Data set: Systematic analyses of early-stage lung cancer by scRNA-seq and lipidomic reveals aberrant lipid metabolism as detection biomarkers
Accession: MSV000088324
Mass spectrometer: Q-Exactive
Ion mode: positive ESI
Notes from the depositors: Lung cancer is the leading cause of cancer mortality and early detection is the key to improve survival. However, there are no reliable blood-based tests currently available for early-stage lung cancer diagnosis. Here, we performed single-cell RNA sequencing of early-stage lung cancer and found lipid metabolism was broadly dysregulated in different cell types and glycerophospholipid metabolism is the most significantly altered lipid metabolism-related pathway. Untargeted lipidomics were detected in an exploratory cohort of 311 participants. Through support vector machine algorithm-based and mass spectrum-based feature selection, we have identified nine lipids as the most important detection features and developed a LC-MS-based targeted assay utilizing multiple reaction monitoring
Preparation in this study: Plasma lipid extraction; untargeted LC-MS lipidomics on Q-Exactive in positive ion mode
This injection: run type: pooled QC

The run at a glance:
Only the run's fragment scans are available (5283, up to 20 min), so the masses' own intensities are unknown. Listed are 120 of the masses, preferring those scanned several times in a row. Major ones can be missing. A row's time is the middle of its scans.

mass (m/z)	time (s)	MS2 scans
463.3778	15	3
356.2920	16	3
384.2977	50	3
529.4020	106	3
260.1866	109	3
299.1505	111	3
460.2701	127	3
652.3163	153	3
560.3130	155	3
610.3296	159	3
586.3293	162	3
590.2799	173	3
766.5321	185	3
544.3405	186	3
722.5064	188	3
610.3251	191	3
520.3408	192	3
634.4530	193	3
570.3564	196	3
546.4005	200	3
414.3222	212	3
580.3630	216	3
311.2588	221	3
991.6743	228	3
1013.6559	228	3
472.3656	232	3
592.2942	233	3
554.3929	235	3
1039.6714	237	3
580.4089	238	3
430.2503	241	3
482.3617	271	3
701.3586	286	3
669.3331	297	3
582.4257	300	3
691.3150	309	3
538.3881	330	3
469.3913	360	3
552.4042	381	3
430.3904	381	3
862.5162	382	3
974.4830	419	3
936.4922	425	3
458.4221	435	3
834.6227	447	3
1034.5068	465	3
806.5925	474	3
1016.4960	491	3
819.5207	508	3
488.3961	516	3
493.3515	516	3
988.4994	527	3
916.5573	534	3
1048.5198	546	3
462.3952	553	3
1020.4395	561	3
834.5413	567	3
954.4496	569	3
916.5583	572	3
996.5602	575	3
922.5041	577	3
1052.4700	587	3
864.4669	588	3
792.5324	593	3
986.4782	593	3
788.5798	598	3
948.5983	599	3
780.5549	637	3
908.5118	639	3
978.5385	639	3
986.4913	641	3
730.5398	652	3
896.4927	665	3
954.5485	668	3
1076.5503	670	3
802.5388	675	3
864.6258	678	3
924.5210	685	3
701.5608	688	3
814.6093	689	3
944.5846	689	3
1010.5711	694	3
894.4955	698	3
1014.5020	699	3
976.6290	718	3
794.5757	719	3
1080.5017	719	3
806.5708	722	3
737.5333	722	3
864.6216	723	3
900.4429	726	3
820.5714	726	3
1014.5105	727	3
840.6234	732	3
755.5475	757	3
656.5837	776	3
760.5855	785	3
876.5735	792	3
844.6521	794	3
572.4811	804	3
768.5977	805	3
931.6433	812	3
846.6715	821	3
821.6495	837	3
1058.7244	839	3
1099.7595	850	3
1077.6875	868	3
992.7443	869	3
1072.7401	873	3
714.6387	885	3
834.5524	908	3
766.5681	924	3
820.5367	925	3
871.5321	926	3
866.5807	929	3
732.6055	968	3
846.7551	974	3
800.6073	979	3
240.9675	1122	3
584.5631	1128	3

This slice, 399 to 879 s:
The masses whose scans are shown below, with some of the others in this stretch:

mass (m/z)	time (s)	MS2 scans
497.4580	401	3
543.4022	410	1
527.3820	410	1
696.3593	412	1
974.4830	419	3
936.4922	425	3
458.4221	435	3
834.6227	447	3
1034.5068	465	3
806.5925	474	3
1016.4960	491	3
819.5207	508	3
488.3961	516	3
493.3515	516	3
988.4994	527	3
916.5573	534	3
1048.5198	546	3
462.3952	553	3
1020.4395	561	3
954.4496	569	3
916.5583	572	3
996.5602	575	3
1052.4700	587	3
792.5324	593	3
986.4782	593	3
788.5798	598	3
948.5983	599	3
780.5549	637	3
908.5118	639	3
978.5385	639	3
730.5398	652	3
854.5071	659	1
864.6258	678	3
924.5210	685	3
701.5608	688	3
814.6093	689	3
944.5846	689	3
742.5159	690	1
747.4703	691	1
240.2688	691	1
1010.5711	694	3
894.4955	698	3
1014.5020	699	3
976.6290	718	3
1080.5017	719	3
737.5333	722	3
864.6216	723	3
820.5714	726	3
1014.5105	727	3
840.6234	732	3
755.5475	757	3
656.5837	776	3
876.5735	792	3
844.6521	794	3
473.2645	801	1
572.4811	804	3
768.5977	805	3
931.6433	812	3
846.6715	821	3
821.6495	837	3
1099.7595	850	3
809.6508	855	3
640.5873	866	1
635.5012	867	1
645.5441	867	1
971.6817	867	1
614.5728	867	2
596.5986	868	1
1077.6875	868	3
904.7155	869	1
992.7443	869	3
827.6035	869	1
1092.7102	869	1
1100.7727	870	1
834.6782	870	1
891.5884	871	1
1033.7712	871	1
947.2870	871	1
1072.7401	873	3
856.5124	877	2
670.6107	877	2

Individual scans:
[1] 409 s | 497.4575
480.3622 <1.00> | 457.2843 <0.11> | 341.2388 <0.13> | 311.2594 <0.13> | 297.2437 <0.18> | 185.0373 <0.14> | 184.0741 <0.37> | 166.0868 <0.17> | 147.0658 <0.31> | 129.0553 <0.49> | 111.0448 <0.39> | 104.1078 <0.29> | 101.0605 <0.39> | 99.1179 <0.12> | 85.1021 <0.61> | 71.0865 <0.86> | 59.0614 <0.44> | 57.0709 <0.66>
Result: By mass alone: 104.1078 C5H14NO+, 99.1179 C7H15+, 85.1021 C6H13+, 71.0865 C5H11+, 59.0614 C2H7N2+, 57.0709 C4H9+. Possible markers: 104.1078 (choline).

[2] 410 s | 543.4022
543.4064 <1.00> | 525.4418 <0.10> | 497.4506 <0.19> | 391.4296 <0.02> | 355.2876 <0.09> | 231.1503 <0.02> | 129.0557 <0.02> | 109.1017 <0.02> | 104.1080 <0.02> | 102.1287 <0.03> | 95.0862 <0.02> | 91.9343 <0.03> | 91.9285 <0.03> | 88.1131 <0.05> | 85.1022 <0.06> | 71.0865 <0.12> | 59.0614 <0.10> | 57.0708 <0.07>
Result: Ion formula probably C32H56NaO5+. Another ion of the same compound would help confirm this.

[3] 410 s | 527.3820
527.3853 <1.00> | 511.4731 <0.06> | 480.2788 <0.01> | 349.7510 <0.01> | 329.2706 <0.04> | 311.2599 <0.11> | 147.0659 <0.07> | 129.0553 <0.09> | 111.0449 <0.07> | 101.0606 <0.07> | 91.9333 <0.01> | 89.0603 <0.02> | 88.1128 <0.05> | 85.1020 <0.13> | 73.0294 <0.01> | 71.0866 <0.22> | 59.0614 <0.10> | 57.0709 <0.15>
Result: By mass alone: 89.0603 C4H9O2+, 88.1128 C5H14N+, 85.1020 C6H13+, 73.0294 C3H5O2+, 71.0866 C5H11+, 59.0614 C2H7N2+, 57.0709 C4H9+.

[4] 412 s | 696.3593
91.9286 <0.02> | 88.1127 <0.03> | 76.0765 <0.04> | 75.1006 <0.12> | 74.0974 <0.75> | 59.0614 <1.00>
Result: By mass alone: 74.0974 C4H12N+, 59.0614 C2H7N2+.

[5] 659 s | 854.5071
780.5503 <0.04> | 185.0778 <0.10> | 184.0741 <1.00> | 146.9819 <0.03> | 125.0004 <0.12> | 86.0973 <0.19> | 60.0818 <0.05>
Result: By mass alone: 86.0973 C5H12N+, 60.0818 C3H10N+.

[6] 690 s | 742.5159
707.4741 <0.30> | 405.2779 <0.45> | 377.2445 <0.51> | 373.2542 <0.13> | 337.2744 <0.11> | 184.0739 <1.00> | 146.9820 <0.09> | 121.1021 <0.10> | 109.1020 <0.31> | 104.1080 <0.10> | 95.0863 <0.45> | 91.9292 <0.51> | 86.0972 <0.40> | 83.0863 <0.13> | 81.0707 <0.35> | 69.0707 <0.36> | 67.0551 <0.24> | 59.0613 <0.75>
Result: By mass alone: 121.1021 C9H13+, 109.1020 C8H13+, 104.1080 C5H14NO+, 95.0863 C7H11+, 86.0972 C5H12N+, 83.0863 C6H11+, 81.0707 C6H9+, 69.0707 C5H9+, 67.0551 C5H7+, 59.0613 C2H7N2+.

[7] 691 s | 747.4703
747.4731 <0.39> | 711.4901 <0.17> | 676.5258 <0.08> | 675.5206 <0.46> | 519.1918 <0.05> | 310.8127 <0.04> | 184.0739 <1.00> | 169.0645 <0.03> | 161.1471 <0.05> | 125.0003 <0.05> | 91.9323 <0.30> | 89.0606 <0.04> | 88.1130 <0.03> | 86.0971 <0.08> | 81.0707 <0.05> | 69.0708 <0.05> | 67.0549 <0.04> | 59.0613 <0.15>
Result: By mass alone: 86.0971 C5H12N+, 81.0707 C6H9+, 59.0613 C2H7N2+.

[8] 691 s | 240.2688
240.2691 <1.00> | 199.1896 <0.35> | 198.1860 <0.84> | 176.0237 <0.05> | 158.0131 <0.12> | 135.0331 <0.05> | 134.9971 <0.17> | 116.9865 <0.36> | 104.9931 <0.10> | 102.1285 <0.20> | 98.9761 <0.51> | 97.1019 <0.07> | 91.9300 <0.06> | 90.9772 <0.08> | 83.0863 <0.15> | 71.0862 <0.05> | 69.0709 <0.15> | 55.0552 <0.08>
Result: By mass alone: 102.1285 C6H16N+, 97.1019 C7H13+, 83.0863 C6H11+, 71.0862 C5H11+, 69.0709 C5H9+, 55.0552 C4H7+.

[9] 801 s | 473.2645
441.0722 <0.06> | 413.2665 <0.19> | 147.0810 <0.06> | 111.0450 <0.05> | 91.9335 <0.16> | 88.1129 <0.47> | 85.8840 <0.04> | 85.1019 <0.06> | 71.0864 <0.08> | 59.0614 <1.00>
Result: By mass alone: 88.1129 C5H14N+, 85.1019 C6H13+, 71.0864 C5H11+, 59.0614 C2H7N2+. Formula candidates: C26H37N2O6+ 0.12.

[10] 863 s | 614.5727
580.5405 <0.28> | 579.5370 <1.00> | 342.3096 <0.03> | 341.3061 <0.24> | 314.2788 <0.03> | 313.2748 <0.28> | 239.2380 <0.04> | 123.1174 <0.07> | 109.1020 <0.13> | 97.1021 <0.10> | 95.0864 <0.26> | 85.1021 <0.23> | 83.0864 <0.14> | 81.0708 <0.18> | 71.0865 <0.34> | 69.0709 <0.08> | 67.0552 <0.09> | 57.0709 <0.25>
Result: [M+NH4]+ of DG 16:0_18:0, C37H72O5 (rule-based lipid annotation).
Assigned peaks:
- 579.5370 = C37H71O4+ (H2O + NH3 lost)
- 341.3061 = C21H41O3+
- 313.2748 = C19H37O3+
- 123.1174 = C9H15+
- 109.1020 = C8H13+
- 97.1021 = C7H13+
- 95.0864 = C7H11+
- 85.1021 = C6H13+
- 83.0864 = C6H11+
- 81.0708 = C6H9+
- 71.0865 = C5H11+
- 69.0709 = C5H9+
- 67.0552 = C5H7+
- 57.0709 = C4H9+

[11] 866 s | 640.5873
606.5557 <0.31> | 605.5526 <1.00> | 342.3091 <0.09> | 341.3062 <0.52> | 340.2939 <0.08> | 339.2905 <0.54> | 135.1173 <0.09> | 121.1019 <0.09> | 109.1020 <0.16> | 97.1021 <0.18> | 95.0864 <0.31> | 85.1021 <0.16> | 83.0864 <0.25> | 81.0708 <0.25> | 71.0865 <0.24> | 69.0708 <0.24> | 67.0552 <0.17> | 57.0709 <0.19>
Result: Level 3: DG 18:0_18:1 | C39H74O5 | [M+NH4]+.
Assigned peaks:
- 605.5526 = C39H73O4+ (H2O + NH3 lost)
- 341.3062 = C21H41O3+
- 339.2905 = C21H39O3+
- 135.1173 = C10H15+
- 121.1019 = C9H13+
- 109.1020 = C8H13+
- 97.1021 = C7H13+
- 95.0864 = C7H11+
- 85.1021 = C6H13+
- 83.0864 = C6H11+
- 81.0708 = C6H9+
- 71.0865 = C5H11+
- 69.0708 = C5H9+
- 67.0552 = C5H7+
- 57.0709 = C4H9+

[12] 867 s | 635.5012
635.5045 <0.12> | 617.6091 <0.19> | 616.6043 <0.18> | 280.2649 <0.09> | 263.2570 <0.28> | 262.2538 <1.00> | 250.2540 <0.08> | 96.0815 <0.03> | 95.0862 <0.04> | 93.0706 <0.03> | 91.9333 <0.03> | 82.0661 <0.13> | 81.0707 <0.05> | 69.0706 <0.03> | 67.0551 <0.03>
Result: Appears at about the same time as scan 10, and together they fit one molecule, C37H72O5, as [M+NH4]+ there and [M+K]+ here. That would make the ion C37H72KO5+.

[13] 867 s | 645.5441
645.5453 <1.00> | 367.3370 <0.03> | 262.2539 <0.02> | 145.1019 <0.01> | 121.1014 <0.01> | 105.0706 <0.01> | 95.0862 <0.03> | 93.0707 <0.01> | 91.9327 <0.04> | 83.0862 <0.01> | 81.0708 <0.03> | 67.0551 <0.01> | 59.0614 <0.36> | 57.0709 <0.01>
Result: Appears at about the same time as scan 11, and together they fit one molecule, C39H74O5, as [M+NH4]+ there and [M+Na]+ here. That would make the ion C39H74NaO5+.

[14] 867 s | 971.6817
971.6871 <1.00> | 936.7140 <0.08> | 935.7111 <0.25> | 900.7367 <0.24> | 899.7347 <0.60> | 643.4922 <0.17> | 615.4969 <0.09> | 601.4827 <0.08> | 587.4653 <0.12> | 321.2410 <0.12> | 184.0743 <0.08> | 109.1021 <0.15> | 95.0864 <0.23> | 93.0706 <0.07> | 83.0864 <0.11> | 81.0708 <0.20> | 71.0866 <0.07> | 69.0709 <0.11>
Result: Neutral losses: HCl to 935.7111. By mass alone: 109.1021 C8H13+, 95.0864 C7H11+, 93.0706 C7H9+, 83.0864 C6H11+, 81.0708 C6H9+, 71.0866 C5H11+, 69.0709 C5H9+.

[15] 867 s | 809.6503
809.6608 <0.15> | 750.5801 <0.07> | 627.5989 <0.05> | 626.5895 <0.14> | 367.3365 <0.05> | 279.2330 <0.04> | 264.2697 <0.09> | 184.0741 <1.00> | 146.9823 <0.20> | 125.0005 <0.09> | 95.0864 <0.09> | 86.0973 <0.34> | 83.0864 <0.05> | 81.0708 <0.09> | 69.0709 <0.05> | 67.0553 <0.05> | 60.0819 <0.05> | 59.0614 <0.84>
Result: Ion formula probably C45H91N2NaO6P+. (p = 0.58).
Assigned peaks:
- 809.6608 = C45H91N2NaO6P+ (precursor)
- 750.5801 = C42H82NNaO6P+ (C3H9N lost)
- 95.0864 = C7H11+
- 86.0973 = C5H12N+
- 83.0864 = C6H11+
- 81.0708 = C6H9+
- 69.0709 = C5H9+
- 67.0553 = C5H7+
- 60.0819 = C3H10N+
- 59.0614 = C2H7N2+

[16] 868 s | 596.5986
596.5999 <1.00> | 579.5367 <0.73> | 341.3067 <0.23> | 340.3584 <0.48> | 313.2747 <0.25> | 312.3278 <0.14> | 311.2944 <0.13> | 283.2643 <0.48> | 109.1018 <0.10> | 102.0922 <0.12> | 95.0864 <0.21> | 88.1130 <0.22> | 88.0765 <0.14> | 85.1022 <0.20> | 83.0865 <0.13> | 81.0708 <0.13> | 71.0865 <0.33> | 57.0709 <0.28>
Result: Ion formula probably C38H78NO3+. A better scan would help confirm this. (p = 0.84).
Assigned peaks:
- 596.5999 = C38H78NO3+ (precursor)
- 341.3067 = C21H41O3+
- 340.3584 = C22H46NO+
- 313.2747 = C19H37O3+
- 312.3278 = C20H42NO+
- 311.2944 = C20H39O2+
- 283.2643 = C18H35O2+
- 109.1018 = C8H13+
- 102.0922 = C5H12NO+
- 95.0864 = C7H11+
- 88.1130 = C5H14N+
- 88.0765 = C4H10NO+
- 85.1022 = C6H13+
- 83.0865 = C6H11+
- 81.0708 = C6H9+
- 71.0865 = C5H11+
- 57.0709 = C4H9+
Structure candidates for C38H77NO3 [M+H]+, most likely first:
- N-dotriacontyl-5,6-dihydroxyhexanamide, CCCCCCCCCCCCCCCCCCCCCCCCCCCCCCCCNC(=O)CCCC(O)CO: 0.05
- N-(16,18-dihydroxyoctadecyl)icosanamide, CCCCCCCCCCCCCCCCCCCC(=O)NCCCCCCCCCCCCCCCC(O)CCO: 0.05
- none of these: 0.90

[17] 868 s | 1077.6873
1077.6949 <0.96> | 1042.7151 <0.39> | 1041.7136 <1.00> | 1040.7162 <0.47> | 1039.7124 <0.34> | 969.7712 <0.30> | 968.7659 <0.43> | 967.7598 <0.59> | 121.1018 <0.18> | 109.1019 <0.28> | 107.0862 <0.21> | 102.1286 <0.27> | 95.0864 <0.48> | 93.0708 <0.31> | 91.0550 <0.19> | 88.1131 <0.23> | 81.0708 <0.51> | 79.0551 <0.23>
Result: Neutral losses: HCl to 1041.7136. By mass alone: 121.1018 C9H13+, 109.1019 C8H13+, 107.0862 C8H11+, 102.1286 C6H16N+, 95.0864 C7H11+, 93.0708 C7H9+, 91.0550 C7H7+, 88.1131 C5H14N+, 81.0708 C6H9+, 79.0551 C6H7+. Possible markers: 91.0550 (benzyl or tropylium).

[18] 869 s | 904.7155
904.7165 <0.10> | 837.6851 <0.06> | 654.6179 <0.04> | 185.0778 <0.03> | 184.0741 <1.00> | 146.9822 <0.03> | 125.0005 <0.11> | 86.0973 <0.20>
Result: Likely formula C54H98NO7P ([M+H]+, ion C54H99NO7P+). (p = 0.88).
Assigned peaks:
- 904.7165 = C54H99NO7P+ (precursor)
- 837.6851 = C50H94O7P+ (C4H5N lost)
- 125.0005 = C2H6O4P+
- 86.0973 = C5H12N+

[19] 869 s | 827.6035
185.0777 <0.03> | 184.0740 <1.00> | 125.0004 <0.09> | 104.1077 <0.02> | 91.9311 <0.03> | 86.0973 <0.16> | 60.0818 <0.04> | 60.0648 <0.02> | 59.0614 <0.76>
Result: By mass alone: 86.0973 C5H12N+, 59.0614 C2H7N2+.

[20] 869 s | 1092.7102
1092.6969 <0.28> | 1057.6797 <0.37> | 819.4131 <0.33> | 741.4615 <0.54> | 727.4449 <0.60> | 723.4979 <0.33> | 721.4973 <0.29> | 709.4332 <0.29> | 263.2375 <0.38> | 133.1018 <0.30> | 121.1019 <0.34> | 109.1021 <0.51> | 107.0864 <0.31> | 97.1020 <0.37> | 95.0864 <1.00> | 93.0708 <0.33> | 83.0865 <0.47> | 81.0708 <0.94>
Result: Neutral losses: H2O + NH3 to 1057.6797. By mass alone: 133.1018 C10H13+, 121.1019 C9H13+, 109.1021 C8H13+, 107.0864 C8H11+, 97.1020 C7H13+, 95.0864 C7H11+, 93.0708 C7H9+, 83.0865 C6H11+, 81.0708 C6H9+.

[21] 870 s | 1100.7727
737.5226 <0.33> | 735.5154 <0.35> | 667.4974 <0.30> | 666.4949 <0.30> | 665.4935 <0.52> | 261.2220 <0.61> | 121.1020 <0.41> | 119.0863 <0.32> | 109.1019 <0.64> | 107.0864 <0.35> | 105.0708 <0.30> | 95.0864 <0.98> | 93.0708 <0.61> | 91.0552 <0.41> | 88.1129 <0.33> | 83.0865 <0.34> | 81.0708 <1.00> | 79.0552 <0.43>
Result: By mass alone: 121.1020 C9H13+, 119.0863 C9H11+, 109.1019 C8H13+, 107.0864 C8H11+, 105.0708 C8H9+, 95.0864 C7H11+, 93.0708 C7H9+, 91.0552 C7H7+, 88.1129 C5H14N+, 83.0865 C6H11+, 81.0708 C6H9+, 79.0552 C6H7+. Possible markers: 91.0552 (benzyl or tropylium).

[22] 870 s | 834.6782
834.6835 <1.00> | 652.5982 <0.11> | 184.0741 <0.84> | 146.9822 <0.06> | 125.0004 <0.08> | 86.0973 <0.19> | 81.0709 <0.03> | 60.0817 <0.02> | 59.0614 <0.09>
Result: By mass alone: 86.0973 C5H12N+, 59.0614 C2H7N2+.

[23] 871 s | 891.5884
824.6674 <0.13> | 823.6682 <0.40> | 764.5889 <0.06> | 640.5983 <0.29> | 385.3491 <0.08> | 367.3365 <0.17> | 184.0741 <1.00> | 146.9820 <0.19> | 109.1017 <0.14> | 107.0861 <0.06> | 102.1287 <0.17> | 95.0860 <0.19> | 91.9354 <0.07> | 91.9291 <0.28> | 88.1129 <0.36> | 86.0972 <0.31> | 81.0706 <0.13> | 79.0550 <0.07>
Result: By mass alone: 109.1017 C8H13+, 107.0861 C8H11+, 102.1287 C6H16N+, 95.0860 C7H11+, 88.1129 C5H14N+, 86.0972 C5H12N+, 81.0706 C6H9+, 79.0550 C6H7+.

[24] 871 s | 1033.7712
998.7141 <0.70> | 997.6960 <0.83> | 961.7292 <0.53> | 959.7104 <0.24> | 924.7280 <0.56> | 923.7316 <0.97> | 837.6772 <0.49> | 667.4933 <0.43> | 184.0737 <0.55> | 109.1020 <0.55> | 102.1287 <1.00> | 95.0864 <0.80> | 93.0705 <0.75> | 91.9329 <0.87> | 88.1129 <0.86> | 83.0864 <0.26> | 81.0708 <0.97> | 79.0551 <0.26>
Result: By mass alone: 109.1020 C8H13+, 102.1287 C6H16N+, 95.0864 C7H11+, 93.0705 C7H9+, 88.1129 C5H14N+, 83.0864 C6H11+, 81.0708 C6H9+, 79.0551 C6H7+.

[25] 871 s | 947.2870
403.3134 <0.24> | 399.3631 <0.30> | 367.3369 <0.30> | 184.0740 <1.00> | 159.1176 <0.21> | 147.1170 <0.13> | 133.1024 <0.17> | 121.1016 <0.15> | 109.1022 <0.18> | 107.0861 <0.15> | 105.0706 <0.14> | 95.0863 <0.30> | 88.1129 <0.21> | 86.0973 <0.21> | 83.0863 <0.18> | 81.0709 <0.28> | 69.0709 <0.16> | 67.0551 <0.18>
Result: By mass alone: 159.1176 C12H15+, 133.1024 C10H13+, 121.1016 C9H13+, 109.1022 C8H13+, 107.0861 C8H11+, 105.0706 C8H9+, 95.0863 C7H11+, 88.1129 C5H14N+, 86.0973 C5H12N+, 83.0863 C6H11+, 81.0709 C6H9+, 69.0709 C5H9+, 67.0551 C5H7+.

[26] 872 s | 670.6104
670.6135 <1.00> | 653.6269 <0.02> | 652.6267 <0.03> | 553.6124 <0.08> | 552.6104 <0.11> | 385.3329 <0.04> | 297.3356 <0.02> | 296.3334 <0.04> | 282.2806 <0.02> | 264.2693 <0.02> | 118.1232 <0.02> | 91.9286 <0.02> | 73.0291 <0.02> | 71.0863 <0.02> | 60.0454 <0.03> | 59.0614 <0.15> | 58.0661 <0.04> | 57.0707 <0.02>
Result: The ion is C42H81NNaO3+. (p = 0.97). Class: Sphingolipids. Another ion of the same compound would help confirm this.
Assigned peaks:
- 670.6135 = C42H81NNaO3+ (precursor)
- 552.6104 = C37H78NO+
- 296.3334 = C20H42N+
- 282.2806 = C18H36NO+
- 118.1232 = C6H16NO+
- 73.0291 = C3H5O2+
- 71.0863 = C5H11+
- 60.0454 = C2H6NO+
- 58.0661 = C3H8N+
- 57.0707 = C4H9+

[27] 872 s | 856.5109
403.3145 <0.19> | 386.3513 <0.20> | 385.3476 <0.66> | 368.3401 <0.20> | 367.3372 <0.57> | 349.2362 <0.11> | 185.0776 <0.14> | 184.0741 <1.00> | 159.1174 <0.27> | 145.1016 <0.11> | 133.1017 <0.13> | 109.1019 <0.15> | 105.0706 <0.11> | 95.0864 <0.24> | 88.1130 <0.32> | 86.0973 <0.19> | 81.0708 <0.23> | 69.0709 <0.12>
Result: By mass alone: 133.1017 C10H13+, 109.1019 C8H13+, 105.0706 C8H9+, 95.0864 C7H11+, 88.1130 C5H14N+, 86.0973 C5H12N+, 81.0708 C6H9+, 69.0709 C5H9+.

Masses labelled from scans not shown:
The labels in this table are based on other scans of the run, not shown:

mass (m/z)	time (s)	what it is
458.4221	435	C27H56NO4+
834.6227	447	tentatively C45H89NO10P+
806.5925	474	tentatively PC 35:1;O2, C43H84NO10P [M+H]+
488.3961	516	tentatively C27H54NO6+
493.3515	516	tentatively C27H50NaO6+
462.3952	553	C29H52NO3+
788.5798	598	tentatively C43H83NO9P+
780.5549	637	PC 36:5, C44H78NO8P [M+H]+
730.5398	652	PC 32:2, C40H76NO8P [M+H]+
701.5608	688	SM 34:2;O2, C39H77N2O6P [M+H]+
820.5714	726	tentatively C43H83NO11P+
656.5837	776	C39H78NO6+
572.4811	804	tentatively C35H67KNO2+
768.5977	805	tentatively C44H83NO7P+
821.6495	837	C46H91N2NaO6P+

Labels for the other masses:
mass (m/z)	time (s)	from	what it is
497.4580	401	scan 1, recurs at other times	unassigned (perhaps background, or a peak's tail)
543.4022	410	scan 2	tentatively C32H56NaO5+
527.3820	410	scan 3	unassigned
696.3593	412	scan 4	unassigned
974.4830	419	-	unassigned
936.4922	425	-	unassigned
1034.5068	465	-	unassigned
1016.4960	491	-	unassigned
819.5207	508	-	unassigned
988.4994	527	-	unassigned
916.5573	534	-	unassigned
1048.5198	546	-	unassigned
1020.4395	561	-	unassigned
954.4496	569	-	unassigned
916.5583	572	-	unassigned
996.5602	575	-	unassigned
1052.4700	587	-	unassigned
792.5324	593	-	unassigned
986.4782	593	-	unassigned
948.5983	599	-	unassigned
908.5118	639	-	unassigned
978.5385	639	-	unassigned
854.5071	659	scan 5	unassigned
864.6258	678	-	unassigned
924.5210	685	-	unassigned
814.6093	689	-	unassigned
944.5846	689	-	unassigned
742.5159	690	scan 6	unassigned
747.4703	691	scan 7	unassigned
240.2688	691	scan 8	unassigned
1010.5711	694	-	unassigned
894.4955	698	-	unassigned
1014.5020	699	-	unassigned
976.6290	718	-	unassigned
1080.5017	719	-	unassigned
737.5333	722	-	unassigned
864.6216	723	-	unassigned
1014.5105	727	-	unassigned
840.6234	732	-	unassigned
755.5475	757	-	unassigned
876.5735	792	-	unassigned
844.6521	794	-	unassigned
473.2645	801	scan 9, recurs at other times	unassigned (perhaps background, or a peak's tail)
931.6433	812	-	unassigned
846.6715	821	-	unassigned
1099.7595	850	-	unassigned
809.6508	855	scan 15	tentatively C45H91N2NaO6P+
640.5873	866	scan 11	DG 18:0_18:1, C39H74O5 [M+NH4]+
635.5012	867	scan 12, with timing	probably [M+K]+ of the molecule that gives 614.5728 (DG 16:0_18:0)
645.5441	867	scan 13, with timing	probably [M+Na]+ of the molecule that gives 640.5873 (DG 18:0_18:1)
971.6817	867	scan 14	unassigned
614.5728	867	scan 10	DG 16:0_18:0, C37H72O5 [M+NH4]+
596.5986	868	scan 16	tentatively C38H78NO3+
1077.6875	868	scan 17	unassigned
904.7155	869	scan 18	probably C54H98NO7P [M+H]+
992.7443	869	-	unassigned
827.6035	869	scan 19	unassigned
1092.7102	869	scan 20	unassigned
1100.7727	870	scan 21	unassigned
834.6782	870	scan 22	unassigned
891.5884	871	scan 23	unassigned
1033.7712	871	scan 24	unassigned
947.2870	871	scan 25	unassigned
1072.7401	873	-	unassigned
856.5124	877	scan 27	unassigned
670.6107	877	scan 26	probably C42H81NNaO3+

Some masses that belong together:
- At 866 s, 2 masses probably come from one molecule, DG 18:0_18:1 (C39H74O5): 640.5873 [M+NH4]+ and 645.5441 [M+Na]+.
- At 867 s, 2 masses probably come from one molecule, DG 16:0_18:0 (C37H72O5): 614.5728 [M+NH4]+ and 635.5012 [M+K]+.